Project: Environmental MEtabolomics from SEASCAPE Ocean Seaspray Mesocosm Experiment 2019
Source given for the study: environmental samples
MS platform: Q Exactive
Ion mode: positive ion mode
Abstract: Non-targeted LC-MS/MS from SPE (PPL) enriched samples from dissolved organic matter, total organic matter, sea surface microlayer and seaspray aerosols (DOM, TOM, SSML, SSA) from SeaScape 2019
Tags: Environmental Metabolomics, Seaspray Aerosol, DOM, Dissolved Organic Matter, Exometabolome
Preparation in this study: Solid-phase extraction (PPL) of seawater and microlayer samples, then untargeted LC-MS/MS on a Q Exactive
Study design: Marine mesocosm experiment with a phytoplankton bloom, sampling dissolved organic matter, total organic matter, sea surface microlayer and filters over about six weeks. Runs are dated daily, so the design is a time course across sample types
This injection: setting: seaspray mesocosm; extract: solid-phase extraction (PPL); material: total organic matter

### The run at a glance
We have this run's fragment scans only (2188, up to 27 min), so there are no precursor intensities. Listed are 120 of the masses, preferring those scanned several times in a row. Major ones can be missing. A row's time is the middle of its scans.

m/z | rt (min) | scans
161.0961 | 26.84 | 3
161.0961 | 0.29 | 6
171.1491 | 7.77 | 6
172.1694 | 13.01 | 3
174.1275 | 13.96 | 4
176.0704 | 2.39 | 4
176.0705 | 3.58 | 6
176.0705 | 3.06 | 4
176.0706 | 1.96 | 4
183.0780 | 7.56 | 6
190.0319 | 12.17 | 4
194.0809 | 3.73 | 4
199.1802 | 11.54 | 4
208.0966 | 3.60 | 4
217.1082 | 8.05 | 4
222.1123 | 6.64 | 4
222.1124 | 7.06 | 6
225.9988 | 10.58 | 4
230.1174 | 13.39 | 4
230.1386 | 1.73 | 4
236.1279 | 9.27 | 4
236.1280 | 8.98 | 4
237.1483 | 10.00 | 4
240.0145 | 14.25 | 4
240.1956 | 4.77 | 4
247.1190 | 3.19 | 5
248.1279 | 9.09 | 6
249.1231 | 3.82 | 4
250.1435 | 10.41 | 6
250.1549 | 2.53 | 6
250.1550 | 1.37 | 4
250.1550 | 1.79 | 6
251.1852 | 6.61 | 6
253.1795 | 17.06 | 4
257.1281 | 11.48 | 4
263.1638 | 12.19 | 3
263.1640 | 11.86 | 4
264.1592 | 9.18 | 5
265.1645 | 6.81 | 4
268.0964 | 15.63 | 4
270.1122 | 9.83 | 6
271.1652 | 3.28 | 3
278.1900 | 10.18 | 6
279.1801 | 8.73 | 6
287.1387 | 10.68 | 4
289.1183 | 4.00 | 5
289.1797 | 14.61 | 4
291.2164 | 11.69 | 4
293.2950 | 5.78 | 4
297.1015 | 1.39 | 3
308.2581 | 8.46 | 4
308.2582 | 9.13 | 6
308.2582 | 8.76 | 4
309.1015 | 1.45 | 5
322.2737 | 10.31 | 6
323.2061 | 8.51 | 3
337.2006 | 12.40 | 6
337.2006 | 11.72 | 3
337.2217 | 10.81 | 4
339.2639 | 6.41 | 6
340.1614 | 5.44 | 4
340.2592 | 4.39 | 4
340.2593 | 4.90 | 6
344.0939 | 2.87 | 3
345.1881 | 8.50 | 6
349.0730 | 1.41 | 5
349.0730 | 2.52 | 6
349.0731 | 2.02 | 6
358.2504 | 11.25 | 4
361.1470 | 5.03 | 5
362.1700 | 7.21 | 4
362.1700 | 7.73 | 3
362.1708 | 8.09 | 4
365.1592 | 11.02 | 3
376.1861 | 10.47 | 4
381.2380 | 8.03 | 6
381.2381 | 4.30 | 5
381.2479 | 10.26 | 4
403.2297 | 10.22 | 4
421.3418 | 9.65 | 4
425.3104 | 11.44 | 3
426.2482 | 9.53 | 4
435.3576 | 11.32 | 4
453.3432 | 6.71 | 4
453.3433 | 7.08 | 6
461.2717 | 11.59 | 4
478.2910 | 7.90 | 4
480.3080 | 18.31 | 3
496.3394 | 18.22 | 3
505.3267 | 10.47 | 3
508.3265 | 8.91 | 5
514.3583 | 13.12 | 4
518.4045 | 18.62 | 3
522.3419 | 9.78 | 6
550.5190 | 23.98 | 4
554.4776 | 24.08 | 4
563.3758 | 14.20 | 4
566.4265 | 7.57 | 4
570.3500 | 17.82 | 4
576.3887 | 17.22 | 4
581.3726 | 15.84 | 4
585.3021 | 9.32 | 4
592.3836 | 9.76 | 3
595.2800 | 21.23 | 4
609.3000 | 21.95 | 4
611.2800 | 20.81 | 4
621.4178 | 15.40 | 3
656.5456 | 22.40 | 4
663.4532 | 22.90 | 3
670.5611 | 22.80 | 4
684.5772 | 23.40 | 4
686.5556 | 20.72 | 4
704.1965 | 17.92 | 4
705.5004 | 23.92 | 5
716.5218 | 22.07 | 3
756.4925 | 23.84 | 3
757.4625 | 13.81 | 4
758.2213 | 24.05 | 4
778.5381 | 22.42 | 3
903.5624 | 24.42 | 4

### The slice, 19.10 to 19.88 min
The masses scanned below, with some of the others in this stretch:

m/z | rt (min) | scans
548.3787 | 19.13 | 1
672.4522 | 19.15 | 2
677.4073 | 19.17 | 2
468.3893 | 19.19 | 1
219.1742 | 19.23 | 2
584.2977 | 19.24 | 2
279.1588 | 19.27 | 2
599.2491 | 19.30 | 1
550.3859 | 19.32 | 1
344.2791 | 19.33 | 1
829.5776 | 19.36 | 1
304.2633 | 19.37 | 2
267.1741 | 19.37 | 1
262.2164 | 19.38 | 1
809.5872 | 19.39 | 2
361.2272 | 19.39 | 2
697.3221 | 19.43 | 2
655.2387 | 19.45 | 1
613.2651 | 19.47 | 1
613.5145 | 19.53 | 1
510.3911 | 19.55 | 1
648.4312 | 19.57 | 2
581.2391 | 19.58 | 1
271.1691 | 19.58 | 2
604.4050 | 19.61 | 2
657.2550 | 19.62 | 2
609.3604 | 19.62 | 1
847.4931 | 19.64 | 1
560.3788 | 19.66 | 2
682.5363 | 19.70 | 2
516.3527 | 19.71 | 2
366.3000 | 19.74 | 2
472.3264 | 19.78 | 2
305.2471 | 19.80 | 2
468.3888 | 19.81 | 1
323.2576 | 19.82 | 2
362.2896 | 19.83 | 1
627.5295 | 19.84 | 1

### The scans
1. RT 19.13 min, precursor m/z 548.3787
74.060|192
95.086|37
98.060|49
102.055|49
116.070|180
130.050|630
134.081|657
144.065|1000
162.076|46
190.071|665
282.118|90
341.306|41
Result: Ion formula probably C28H54NO9+. (p = 0.58).
Fragment ions: 282.118 = C10H20NO8+; 190.071 = C7H12NO5+; 162.076 = C6H12NO4+; 144.065 = C6H10NO3+; 134.081 = C5H12NO3+; 130.050 = C5H8NO3+; 116.070 = C5H10NO2+; 102.055 = C4H8NO2+; 98.060 = C5H8NO+; 74.060 = C3H8NO+

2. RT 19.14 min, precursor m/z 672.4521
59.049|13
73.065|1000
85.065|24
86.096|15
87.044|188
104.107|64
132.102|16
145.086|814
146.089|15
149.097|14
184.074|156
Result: Likely formula C32H62O13 ([M+NH4]+, ion C32H66NO13+). (p = 0.88).
Fragment ions: 145.086 = C7H13O3+; 87.044 = C4H7O2+; 73.065 = C4H9O+

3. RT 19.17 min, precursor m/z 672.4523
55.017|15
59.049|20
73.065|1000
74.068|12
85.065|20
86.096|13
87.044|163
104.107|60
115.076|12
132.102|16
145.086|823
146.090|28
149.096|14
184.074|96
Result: Likely formula C32H62O13 ([M+NH4]+, ion C32H66NO13+). (p = 0.88).
Fragment ions: 145.086 = C7H13O3+; 87.044 = C4H7O2+; 73.065 = C4H9O+

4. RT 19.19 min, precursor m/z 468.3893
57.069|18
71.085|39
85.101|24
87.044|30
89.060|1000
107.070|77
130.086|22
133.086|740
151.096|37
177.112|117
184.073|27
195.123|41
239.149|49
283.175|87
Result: Likely formula C24H50O7 ([M+NH4]+, ion C24H54NO7+). (p = 0.83). Class: Organooxygen compounds.
Fragment ions: 283.175 = C12H27O7+; 239.149 = C10H23O6+; 195.123 = C8H19O5+; 107.070 = C4H11O3+
Chance of each structure for C24H50O7 [M+NH4]+: Hexaethylene glycol monododecyl ether, CCCCCCCCCCCCOCCOCCOCCOCCOCCOCCO, p=0.38; CCCCCCCCCCC(C)OCCOCCOCCOCCOCCOCCO (in silico), p=0.05; something else, p=0.57

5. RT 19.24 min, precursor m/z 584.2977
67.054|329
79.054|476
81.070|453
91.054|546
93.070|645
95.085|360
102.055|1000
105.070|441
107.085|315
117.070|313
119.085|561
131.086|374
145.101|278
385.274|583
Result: Ion formula probably C29H47NO9P+. (p = 0.82).
Fragment ions: 385.274 = C25H37O3+; 145.101 = C11H13+; 131.086 = C10H11+; 119.085 = C9H11+; 117.070 = C9H9+; 107.085 = C8H11+; 105.070 = C8H9+; 102.055 = C4H8NO2+; 95.085 = C7H11+; 93.070 = C7H9+; 91.054 = C7H7+; 81.070 = C6H9+; 79.054 = C6H7+; 67.054 = C5H7+

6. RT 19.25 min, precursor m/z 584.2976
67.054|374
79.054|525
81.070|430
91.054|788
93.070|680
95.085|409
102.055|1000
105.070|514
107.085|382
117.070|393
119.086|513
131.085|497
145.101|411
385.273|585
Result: Ion formula probably C29H47NO9P+. (p = 0.82).
Fragment ions: 385.273 = C25H37O3+; 145.101 = C11H13+; 131.085 = C10H11+; 119.086 = C9H11+; 117.070 = C9H9+; 107.085 = C8H11+; 105.070 = C8H9+; 102.055 = C4H8NO2+; 95.085 = C7H11+; 93.070 = C7H9+; 91.054 = C7H7+; 81.070 = C6H9+; 79.054 = C6H7+; 67.054 = C5H7+

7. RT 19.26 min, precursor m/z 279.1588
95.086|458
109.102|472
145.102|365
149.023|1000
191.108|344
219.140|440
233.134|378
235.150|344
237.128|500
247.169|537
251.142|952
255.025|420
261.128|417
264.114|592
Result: Composition C16H23O4+; not identified further.

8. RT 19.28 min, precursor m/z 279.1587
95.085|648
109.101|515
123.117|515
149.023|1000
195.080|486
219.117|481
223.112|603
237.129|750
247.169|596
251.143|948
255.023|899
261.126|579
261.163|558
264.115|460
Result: Composition C16H23O4+; not identified further.

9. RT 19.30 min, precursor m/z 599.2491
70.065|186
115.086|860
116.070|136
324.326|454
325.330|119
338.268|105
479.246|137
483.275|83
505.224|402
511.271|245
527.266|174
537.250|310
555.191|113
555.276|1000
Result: Likely formula C33H34N4O7 ([M+H]+, ion C33H35N4O7+). (p = 0.89). Class: Tetrapyrroles and derivatives. A better scan would help confirm this.
Fragment ions: 537.250 = C32H33N4O4+ (loss of CH2O3); 527.266 = C31H35N4O4+ (loss of C2O3); 511.271 = C31H35N4O3+ (loss of C2O4); 505.224 = C31H29N4O3+ (loss of C2H6O4); 483.275 = C30H35N4O2+; 479.246 = C32H33NO3+•; 116.070 = C5H10NO2+; 115.086 = C5H11N2O+; 70.065 = C4H8N+

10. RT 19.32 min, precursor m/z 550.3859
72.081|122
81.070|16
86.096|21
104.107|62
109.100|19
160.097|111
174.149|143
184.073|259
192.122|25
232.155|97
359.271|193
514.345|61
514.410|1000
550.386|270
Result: Ion formula probably C28H57NO7P+. The call may need more than this one scan.

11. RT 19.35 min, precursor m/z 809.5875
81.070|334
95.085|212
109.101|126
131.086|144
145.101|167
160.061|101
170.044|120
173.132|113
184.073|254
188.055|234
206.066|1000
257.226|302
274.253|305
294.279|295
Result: Small ions: 173.132 C13H17+, 160.061 C6H10NO4+, 145.101 C11H13+, 131.086 C10H11+, 109.101 C8H13+, 95.085 C7H11+, 81.070 C6H9+. No formula scored well. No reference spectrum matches.

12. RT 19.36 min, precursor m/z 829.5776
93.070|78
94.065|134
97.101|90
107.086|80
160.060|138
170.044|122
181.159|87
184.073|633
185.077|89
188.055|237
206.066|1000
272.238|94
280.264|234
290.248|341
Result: Small ions: 160.060 C6H10NO4+, 107.086 C8H11+, 97.101 C7H13+, 94.065 C6H8N+, 93.070 C7H9+. No formula scored well. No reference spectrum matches.

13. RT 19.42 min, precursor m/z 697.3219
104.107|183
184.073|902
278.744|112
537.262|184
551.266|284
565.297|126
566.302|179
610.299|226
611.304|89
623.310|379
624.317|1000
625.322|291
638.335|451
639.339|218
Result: Losses from the precursor: C6H10O4 to 551.266. Small ions: 104.107 C5H14NO+. No formula scored well. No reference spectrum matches.

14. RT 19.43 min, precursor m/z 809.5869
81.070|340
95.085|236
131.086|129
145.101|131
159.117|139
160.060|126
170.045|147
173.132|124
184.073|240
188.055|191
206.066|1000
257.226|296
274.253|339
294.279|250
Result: Small ions: 173.132 C13H17+, 170.045 C7H8NO4+, 160.060 C6H10NO4+, 159.117 C12H15+, 145.101 C11H13+, 131.086 C10H11+, 95.085 C7H11+, 81.070 C6H9+. No formula scored well. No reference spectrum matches.

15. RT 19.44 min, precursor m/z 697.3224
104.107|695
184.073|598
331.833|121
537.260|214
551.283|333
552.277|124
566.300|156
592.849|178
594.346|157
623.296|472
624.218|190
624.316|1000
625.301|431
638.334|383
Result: Small ions: 104.107 C5H14NO+. No formula scored well. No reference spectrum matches.

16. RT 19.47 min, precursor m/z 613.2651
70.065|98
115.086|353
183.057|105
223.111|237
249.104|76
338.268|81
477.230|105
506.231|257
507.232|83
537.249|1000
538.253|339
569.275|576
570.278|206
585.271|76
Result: Ion formula probably C34H37N4O7+. (p = 0.51).
Fragment ions: 585.271 = C33H37N4O6+ (loss of CO); 569.275 = C33H37N4O5+ (loss of CO2); 537.249 = C32H33N4O4+ (loss of C2H4O3); 477.230 = C32H31NO3+•; 223.111 = C16H15O+; 115.086 = C5H11N2O+; 70.065 = C4H8N+

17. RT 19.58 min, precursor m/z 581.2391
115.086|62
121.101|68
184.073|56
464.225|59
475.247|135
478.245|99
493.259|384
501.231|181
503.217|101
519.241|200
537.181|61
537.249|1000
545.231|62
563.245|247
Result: Losses from the precursor: CO2 to 537.249. Small ions: 121.101 C9H13+, 115.086 C5H11N2O+. No formula scored well. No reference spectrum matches.

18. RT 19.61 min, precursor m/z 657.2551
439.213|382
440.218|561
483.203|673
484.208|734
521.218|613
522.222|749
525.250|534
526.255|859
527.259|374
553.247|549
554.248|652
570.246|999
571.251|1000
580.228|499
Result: Likely formula C35H36N4O9 ([M+H]+, ion C35H37N4O9+). (p = 0.90). Class: Tetrapyrroles and derivatives.
Fragment ions: 580.228 = C30H34N3O9+ (loss of C5H3N); 570.246 = C32H34N4O6+•; 553.247 = C34H35NO6+•; 525.250 = C31H33N4O4+; 522.222 = C28H32N3O7+; 484.208 = C25H30N3O7+; 483.203 = C28H27N4O4+; 440.218 = C24H30N3O5+

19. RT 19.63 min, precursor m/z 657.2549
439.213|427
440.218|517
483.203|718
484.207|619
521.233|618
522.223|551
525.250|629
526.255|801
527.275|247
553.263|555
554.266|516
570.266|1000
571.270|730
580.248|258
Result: Likely formula C35H36N4O9 ([M+H]+, ion C35H37N4O9+). (p = 0.89). Class: Tetrapyrroles and derivatives. A better scan would help confirm this.
Fragment ions: 554.266 = C33H36N3O5+; 525.250 = C31H33N4O4+; 522.223 = C28H32N3O7+; 484.207 = C25H30N3O7+; 483.203 = C28H27N4O4+; 440.218 = C24H30N3O5+; 439.213 = C27H27N4O2+

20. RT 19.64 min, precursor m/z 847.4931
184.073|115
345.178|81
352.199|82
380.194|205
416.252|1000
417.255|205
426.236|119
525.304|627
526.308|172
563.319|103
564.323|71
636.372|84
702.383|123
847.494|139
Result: Likely formula C44H68N6O9 ([M+Na]+, ion C44H68N6NaO9+). (p = 0.81).
Fragment ions: 847.494 = precursor; 702.383 = C37H53N5NaO7+; 636.372 = C33H51N5NaO6+; 416.252 = C21H35N3NaO4+; 380.194 = C20H27N3NaO3+; 352.199 = C19H27N3NaO2+

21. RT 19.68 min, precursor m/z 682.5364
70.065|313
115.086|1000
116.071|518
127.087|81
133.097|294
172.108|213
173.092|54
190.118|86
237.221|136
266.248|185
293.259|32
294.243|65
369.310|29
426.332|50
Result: Small ions: 173.092 C7H13N2O3+, 172.108 C7H14N3O2+, 133.097 C5H13N2O2+, 127.087 C6H11N2O+, 116.071 C5H10NO2+, 115.086 C5H11N2O+, 70.065 C4H8N+. Candidate ion formulas, none certain: C38H72N3O7+ 0.16. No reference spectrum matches.

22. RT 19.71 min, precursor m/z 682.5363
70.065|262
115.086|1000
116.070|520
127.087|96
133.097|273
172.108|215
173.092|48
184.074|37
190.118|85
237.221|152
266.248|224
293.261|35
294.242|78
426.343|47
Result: Small ions: 172.108 C7H14N3O2+, 133.097 C5H13N2O2+, 127.087 C6H11N2O+, 116.070 C5H10NO2+, 115.086 C5H11N2O+, 70.065 C4H8N+. No formula scored well. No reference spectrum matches.

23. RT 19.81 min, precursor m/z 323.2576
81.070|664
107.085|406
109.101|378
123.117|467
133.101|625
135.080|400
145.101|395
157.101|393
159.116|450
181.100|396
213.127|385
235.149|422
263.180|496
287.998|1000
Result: Composition C20H35O3+; not identified further. (p = 0.93).
Fragment ions: 159.116 = C12H15+; 157.101 = C12H13+; 145.101 = C11H13+; 135.080 = C9H11O+; 133.101 = C10H13+; 123.117 = C9H15+; 109.101 = C8H13+; 107.085 = C8H11+; 81.070 = C6H9+
Chance of each structure for C20H34O3 [M+H]+: Cyclooctatin, CC(C)C1CCC2(C)CC3C(CO)CC(O)C3C(C)(O)CC=C12, p=0.08; CC(=CCO)C1CC2C3(C)CCCC(C)(C)C3CC(O)C2(C)O1, p=0.05; something else, p=0.87

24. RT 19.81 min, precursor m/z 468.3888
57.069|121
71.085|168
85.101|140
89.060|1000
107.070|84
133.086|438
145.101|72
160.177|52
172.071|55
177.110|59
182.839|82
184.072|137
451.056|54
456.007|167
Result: Tentatively Hexaethylene glycol monododecyl ether, CCCCCCCCCCCCOCCOCCOCCOCCOCCOCCO or a related isomer (C24H50O7, [M+NH4]+). (p = 0.52). Class: Organooxygen compounds.
Fragment ions: 145.101 = C11H13+; 107.070 = C4H11O3+; 85.101 = C6H13+; 71.085 = C5H11+; 57.069 = C4H9+
Chance of each structure for C24H50O7 [M+NH4]+: Hexaethylene glycol monododecyl ether, CCCCCCCCCCCCOCCOCCOCCOCCOCCOCCO, p=0.45; something else, p=0.55

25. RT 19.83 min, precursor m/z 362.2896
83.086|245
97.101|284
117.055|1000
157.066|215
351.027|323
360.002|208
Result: Ion formula probably C19H40NO5+. (p = 0.73).
Fragment ions: 117.055 = C5H9O3+; 97.101 = C7H13+; 83.086 = C6H11+

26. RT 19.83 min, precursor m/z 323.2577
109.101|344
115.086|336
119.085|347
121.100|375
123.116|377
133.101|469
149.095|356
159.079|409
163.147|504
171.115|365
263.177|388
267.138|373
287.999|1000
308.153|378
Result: Ion formula probably C20H35O3+.

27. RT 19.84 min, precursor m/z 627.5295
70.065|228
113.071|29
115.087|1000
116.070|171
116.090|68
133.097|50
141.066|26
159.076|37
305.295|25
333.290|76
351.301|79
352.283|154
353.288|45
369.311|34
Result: Likely formula C36H70N2O6 ([M+H]+, ion C36H71N2O6+). (p = 0.91). Class: Carboxylic acids and derivatives.
Fragment ions: 351.301 = C21H39N2O2+; 333.290 = C21H37N2O+; 133.097 = C5H13N2O2+; 116.070 = C5H10NO2+; 115.087 = C5H11N2O+; 70.065 = C4H8N+

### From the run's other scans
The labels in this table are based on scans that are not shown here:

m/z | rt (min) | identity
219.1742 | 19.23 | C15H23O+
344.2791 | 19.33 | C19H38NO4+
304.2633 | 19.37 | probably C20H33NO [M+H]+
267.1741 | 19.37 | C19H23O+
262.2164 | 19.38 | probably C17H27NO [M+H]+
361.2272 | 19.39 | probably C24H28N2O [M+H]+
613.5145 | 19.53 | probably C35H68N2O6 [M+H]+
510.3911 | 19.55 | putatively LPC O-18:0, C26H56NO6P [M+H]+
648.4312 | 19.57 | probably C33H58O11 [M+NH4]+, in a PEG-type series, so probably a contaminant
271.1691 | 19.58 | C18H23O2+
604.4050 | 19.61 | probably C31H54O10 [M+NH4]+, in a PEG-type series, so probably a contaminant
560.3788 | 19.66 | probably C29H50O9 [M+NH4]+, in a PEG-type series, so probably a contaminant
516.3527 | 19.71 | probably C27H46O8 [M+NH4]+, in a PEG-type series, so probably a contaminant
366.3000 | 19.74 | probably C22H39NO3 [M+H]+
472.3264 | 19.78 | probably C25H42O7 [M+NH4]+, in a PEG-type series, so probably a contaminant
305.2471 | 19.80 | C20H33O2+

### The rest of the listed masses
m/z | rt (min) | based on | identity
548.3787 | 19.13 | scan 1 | tentatively C28H54NO9+
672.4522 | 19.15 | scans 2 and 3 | probably C32H62O13 [M+NH4]+
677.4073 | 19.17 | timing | probably [M+Na]+ of the molecule that gives 672.4522 (C32H62O13)
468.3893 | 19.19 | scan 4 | probably C24H50O7 [M+NH4]+
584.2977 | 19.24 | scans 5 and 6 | tentatively C29H47NO9P+
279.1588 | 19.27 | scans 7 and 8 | probably C16H23O4+
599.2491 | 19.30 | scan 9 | probably C33H34N4O7 [M+H]+
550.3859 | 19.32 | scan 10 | tentatively C28H57NO7P+
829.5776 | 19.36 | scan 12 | unlabelled
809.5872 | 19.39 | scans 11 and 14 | unlabelled
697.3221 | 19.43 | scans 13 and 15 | unlabelled
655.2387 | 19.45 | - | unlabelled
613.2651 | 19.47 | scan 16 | tentatively C34H37N4O7+
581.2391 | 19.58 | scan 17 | unlabelled
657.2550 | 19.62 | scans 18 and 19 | probably C35H36N4O9 [M+H]+
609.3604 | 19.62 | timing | probably [M+Na]+ of the molecule that gives 604.4050 (C31H54O10), in a PEG-type series, so probably a contaminant
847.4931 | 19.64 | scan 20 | probably C44H68N6O9 [M+Na]+
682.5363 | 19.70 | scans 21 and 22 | unlabelled
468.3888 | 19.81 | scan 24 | tentatively Hexaethylene glycol monododecyl ether or an isomer, C24H50O7 [M+NH4]+, usually a lab contaminant
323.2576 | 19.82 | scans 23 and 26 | C20H35O3+
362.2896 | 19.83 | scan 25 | tentatively C19H40NO5+
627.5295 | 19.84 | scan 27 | probably C36H70N2O6 [M+H]+

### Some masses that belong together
- At 19.15 min, 2 masses probably come from one molecule, C32H62O13: 672.4522 [M+NH4]+ and 677.4073 [M+Na]+.
- At 19.61 min, 2 masses probably come from one molecule, C31H54O10, in a PEG-type series, so probably a contaminant: 604.4050 [M+NH4]+ and 609.3604 [M+Na]+.